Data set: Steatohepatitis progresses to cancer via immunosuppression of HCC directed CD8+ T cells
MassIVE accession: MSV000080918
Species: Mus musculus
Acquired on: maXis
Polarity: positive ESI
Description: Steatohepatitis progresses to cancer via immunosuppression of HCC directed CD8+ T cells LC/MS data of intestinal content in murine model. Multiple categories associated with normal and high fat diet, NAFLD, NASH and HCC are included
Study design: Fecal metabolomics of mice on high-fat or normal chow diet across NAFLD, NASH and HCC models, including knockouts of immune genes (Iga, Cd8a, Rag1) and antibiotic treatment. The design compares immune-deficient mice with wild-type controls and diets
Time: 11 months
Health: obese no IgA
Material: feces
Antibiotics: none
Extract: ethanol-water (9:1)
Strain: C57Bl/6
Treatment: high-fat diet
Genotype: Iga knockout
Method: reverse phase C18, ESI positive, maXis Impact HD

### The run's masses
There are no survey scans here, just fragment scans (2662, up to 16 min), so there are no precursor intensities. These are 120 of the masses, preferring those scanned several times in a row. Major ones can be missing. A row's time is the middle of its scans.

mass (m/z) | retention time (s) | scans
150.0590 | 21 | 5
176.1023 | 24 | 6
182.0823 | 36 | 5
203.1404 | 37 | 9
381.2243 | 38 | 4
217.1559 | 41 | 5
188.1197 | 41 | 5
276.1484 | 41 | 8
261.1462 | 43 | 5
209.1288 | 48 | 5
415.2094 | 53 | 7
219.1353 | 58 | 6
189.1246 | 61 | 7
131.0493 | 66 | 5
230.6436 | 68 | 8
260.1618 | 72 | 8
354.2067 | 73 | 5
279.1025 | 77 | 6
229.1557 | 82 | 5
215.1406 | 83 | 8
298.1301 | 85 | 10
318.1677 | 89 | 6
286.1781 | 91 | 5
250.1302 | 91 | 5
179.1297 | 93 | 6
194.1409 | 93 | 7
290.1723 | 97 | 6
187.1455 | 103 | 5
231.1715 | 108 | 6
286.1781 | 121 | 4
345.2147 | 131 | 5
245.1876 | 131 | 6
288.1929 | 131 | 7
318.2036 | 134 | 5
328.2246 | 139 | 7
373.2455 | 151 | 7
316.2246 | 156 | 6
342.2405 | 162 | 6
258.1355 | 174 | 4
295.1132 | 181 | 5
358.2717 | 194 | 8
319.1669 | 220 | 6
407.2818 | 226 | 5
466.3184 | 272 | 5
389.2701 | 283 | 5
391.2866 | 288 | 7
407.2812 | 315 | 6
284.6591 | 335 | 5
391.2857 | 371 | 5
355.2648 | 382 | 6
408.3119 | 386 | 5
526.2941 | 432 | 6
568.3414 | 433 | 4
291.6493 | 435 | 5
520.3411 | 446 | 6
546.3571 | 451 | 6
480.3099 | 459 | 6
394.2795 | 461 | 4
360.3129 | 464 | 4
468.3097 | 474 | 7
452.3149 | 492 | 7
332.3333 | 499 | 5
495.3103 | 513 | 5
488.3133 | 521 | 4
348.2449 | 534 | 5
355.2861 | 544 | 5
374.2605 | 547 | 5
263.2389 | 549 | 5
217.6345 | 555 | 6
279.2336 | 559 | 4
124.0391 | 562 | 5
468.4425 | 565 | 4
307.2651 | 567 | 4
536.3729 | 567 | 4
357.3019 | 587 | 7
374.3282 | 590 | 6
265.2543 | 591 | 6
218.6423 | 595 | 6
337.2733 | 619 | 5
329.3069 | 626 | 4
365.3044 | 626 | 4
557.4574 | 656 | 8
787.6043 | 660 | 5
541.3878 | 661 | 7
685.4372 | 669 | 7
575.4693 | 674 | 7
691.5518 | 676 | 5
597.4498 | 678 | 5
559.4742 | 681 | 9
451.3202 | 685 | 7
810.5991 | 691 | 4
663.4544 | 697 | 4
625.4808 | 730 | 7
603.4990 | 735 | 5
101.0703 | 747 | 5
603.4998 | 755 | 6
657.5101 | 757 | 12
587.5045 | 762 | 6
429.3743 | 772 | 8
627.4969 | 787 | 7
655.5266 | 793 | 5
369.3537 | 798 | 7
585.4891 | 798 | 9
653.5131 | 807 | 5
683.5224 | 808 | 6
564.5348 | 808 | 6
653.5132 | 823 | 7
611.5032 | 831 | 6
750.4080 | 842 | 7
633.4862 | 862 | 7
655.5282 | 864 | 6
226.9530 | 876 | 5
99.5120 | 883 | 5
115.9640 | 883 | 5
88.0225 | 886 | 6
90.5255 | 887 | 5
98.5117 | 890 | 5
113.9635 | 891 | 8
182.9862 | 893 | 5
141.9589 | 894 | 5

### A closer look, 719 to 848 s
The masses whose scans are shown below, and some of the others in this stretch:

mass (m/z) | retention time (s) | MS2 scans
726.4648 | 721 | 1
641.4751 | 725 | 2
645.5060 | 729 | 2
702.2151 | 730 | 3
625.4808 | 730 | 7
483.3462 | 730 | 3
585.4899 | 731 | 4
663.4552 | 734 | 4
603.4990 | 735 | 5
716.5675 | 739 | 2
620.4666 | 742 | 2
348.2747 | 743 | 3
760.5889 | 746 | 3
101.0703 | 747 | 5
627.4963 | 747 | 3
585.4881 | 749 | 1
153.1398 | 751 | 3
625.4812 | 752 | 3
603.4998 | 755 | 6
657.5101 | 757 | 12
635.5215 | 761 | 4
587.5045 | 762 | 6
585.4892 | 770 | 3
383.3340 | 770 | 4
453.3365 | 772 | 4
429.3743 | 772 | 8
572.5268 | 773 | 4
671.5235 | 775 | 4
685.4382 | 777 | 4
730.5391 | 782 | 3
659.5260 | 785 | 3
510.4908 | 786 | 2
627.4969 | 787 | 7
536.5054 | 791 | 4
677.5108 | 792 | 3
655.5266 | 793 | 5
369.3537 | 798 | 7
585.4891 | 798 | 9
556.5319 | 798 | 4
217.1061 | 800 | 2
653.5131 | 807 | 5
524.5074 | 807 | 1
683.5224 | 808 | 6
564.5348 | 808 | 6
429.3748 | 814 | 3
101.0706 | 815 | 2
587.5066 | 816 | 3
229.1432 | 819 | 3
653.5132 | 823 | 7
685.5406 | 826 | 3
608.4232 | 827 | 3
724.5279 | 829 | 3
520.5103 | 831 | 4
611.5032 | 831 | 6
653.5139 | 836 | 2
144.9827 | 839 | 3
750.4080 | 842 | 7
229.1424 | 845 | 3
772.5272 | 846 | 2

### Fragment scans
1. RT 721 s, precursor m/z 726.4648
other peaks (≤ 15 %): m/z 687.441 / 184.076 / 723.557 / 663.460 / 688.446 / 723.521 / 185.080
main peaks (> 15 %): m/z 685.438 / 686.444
Candidate ion formulas, none certain: C35H68NO14+, score 0.61.

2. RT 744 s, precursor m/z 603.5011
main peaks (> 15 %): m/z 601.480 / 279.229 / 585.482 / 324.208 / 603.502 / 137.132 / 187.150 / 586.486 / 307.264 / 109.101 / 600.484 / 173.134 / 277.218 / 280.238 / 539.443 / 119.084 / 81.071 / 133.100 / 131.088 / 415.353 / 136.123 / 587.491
Ion formula C38H67O5+; adduct and structure open. This scan alone may not settle the call.

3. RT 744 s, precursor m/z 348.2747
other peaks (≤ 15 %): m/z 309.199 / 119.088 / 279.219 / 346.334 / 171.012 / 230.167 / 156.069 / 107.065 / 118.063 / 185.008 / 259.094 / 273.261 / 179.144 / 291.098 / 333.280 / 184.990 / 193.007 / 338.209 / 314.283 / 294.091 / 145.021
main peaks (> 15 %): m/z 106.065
By mass alone: 106.065 C7H8N+. Candidate ion formulas, none certain: C18H38NO5+, score 0.15.

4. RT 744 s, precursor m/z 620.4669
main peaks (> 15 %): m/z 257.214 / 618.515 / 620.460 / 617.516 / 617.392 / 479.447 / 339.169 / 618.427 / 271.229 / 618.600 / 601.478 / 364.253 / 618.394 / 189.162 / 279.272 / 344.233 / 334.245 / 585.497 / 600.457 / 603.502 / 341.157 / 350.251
Losses from the precursor: HF to 600.457, C2H8NO4P to 479.447.

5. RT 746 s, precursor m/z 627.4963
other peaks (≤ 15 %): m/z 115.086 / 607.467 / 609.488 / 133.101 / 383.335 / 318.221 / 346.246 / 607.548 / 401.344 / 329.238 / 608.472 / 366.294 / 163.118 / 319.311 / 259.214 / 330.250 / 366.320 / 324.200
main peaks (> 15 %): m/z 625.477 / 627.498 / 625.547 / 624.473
Ion formula probably C40H67O5+. This scan alone may not settle the call.

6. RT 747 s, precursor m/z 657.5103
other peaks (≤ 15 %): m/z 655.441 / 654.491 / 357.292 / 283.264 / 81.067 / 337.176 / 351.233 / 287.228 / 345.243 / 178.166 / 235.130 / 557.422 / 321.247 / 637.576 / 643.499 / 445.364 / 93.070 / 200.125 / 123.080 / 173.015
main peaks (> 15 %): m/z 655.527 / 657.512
Ion formula probably C39H70NaO6+. This scan alone may not settle the call.

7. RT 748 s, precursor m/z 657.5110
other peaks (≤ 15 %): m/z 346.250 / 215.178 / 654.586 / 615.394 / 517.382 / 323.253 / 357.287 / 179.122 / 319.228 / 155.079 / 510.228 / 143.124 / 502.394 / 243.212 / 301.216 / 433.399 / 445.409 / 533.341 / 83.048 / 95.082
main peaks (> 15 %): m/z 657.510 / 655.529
Ion formula probably C39H70NaO6+. This scan alone may not settle the call.

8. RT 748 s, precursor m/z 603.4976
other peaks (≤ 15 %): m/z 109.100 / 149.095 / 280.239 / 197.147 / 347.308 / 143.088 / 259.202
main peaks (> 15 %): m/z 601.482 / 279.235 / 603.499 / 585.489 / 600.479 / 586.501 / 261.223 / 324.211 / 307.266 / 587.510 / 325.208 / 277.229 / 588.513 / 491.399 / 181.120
Ion formula probably C38H67O5+. This scan alone may not settle the call.

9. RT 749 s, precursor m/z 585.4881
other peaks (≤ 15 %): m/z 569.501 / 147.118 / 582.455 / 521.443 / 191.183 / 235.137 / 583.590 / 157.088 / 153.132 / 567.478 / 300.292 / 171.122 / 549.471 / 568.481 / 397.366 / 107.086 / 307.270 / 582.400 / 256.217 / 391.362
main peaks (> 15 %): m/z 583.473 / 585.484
Ion formula probably C38H65O4+.

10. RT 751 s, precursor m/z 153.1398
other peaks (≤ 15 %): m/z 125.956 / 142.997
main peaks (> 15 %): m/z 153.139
Ion formula probably C9H17N2+. This scan alone may not settle the call.

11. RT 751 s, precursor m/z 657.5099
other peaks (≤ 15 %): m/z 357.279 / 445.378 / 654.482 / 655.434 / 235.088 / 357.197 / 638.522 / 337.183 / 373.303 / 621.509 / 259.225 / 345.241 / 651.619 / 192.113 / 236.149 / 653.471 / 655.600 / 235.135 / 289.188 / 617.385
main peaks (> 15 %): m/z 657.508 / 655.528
Ion formula probably C39H70NaO6+. This scan alone may not settle the call.

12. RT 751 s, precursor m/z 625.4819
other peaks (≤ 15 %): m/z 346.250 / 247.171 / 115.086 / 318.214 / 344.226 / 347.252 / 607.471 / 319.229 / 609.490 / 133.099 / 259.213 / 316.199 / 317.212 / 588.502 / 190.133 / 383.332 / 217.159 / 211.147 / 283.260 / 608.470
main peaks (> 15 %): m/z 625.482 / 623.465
Ion formula probably C38H66NaO5+. Another ion of the same compound would help confirm this.

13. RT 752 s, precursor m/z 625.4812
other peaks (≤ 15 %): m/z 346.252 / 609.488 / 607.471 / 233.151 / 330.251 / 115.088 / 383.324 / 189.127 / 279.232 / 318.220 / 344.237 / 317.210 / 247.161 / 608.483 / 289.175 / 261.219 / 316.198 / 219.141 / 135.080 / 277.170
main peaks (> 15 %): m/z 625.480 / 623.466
Losses from the precursor: H2O to 607.471. Ion formula C38H66NaO5+; adduct and structure open. Another ion of the same compound would help confirm this.

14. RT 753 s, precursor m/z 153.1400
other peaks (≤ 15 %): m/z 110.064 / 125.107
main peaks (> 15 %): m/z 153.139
Ion formula probably C9H17N2+. This scan alone may not settle the call.

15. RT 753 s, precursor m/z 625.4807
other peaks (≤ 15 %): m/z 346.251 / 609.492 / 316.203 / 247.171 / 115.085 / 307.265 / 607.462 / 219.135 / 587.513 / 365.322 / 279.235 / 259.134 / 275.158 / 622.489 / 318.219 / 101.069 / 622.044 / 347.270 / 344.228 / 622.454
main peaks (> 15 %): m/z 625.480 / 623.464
Ion formula probably C38H66NaO5+. Another ion of the same compound would help confirm this.

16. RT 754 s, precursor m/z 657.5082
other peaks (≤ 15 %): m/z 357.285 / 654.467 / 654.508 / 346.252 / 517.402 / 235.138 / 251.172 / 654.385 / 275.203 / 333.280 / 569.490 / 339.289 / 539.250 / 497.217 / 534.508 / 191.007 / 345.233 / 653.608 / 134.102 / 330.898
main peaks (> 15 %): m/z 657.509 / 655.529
Ion formula C39H70NaO6+; adduct and structure open. Another ion of the same compound would help confirm this.

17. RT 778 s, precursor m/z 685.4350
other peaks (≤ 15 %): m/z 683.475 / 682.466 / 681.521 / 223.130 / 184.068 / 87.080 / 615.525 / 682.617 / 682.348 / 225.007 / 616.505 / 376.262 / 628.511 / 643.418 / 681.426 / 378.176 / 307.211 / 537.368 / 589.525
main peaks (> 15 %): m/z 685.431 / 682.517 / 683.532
Unknown.

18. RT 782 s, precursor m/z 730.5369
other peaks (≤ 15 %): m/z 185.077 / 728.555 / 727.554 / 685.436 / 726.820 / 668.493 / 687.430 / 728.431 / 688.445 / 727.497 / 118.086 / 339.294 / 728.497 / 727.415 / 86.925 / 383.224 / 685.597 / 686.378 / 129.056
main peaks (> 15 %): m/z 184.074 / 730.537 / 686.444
Level 3: PC 32:2 | C40H76NO8P | [M+H]+.

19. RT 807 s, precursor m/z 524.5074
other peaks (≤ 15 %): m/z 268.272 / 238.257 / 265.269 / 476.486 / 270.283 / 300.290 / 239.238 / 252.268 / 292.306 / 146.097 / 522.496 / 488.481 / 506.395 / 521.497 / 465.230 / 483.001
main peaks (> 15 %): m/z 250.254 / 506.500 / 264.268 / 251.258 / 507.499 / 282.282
C33H66NO3+; most likely C33H65NO3 as [M+H]+. No structure assigned. Class: Sphingolipids.

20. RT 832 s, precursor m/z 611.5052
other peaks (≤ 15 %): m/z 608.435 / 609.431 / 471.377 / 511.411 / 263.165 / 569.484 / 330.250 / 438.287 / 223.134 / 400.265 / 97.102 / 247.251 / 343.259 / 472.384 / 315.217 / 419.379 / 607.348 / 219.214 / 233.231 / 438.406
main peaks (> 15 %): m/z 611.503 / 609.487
Ion formula probably C40H67O4+. This scan alone may not settle the call.

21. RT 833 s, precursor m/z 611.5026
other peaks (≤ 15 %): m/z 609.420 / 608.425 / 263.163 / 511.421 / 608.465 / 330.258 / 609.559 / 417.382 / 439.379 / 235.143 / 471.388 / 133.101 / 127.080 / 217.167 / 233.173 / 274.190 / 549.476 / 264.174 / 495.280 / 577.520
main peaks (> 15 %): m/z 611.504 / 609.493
Ion formula probably C40H67O4+. This scan alone may not settle the call.

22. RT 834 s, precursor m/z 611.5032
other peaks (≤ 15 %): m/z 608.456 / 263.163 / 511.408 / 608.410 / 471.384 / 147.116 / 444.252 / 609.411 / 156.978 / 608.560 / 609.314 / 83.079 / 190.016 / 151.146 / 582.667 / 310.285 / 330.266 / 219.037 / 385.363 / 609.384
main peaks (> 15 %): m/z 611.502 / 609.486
Ion formula probably C40H67O4+. This scan alone may not settle the call.

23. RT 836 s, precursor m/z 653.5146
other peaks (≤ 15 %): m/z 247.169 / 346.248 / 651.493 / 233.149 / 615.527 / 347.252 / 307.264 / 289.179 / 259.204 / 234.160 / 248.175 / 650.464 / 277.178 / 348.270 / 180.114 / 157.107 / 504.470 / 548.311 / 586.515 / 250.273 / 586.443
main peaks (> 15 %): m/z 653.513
Ion formula probably C40H70NaO5+. Another ion of the same compound would help confirm this.

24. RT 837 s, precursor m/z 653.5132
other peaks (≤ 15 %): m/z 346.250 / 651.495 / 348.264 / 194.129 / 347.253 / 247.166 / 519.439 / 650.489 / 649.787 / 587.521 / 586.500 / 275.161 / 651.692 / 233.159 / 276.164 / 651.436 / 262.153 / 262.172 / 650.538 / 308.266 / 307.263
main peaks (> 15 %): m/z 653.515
Ion formula probably C40H70NaO5+. Another ion of the same compound would help confirm this.

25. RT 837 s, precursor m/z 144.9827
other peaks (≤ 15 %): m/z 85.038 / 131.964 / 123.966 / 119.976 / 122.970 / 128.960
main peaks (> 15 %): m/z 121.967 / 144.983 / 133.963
Reads as inorganic or metal-containing ion.

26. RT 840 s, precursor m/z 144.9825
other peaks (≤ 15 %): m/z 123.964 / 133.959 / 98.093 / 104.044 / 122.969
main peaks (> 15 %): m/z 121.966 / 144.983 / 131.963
Reads as inorganic or metal-containing ion.

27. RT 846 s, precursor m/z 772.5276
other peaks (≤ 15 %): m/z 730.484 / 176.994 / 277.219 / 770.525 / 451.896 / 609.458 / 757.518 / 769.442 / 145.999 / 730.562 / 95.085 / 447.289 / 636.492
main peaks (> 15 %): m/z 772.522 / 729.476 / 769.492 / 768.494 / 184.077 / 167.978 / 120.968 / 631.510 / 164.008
Ion formula probably C43H76NNaO7P+.

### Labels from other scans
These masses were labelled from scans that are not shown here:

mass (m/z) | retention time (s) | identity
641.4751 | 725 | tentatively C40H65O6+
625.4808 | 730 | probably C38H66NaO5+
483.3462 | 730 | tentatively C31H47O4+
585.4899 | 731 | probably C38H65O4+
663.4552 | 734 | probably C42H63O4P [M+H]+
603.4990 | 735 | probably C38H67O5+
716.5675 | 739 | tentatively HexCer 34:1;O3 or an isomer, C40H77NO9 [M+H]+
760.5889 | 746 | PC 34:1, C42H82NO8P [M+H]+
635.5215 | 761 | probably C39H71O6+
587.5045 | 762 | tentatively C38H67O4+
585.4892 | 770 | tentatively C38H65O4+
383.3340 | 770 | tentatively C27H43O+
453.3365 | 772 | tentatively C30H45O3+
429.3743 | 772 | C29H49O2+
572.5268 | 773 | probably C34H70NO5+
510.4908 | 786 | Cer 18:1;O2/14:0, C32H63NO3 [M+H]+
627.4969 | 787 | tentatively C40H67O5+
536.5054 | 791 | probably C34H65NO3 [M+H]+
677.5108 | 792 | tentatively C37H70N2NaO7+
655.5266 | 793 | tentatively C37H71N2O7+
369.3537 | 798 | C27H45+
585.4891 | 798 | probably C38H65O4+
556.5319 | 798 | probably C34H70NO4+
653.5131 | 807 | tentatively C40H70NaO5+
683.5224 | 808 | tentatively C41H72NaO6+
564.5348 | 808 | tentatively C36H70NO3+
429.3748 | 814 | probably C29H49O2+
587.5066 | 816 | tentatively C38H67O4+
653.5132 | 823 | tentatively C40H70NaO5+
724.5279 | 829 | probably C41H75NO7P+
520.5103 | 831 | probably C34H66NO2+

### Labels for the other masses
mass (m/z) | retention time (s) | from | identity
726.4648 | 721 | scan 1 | unassigned
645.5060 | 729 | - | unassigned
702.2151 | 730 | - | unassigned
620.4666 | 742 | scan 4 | unassigned
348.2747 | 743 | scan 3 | unassigned
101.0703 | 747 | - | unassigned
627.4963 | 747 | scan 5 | tentatively C40H67O5+
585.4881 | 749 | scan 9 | tentatively C38H65O4+
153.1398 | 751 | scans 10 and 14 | tentatively C9H17N2+
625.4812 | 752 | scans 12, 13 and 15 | tentatively C38H66NaO5+
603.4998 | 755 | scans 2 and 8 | probably C38H67O5+
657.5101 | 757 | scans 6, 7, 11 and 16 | tentatively C39H70NaO6+
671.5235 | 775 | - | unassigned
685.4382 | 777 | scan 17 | unassigned
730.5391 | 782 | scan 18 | PC 32:2, C40H76NO8P [M+H]+
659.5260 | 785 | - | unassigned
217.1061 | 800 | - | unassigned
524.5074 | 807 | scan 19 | probably C33H65NO3 [M+H]+
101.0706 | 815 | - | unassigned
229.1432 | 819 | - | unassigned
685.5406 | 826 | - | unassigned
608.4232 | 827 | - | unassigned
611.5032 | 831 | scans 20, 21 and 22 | tentatively C40H67O4+
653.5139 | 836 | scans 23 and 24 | tentatively C40H70NaO5+
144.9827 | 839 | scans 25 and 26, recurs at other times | probably an inorganic or metal-containing ion (perhaps background, or a peak's tail)
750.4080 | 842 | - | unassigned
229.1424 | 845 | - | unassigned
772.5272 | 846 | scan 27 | tentatively C43H76NNaO7P+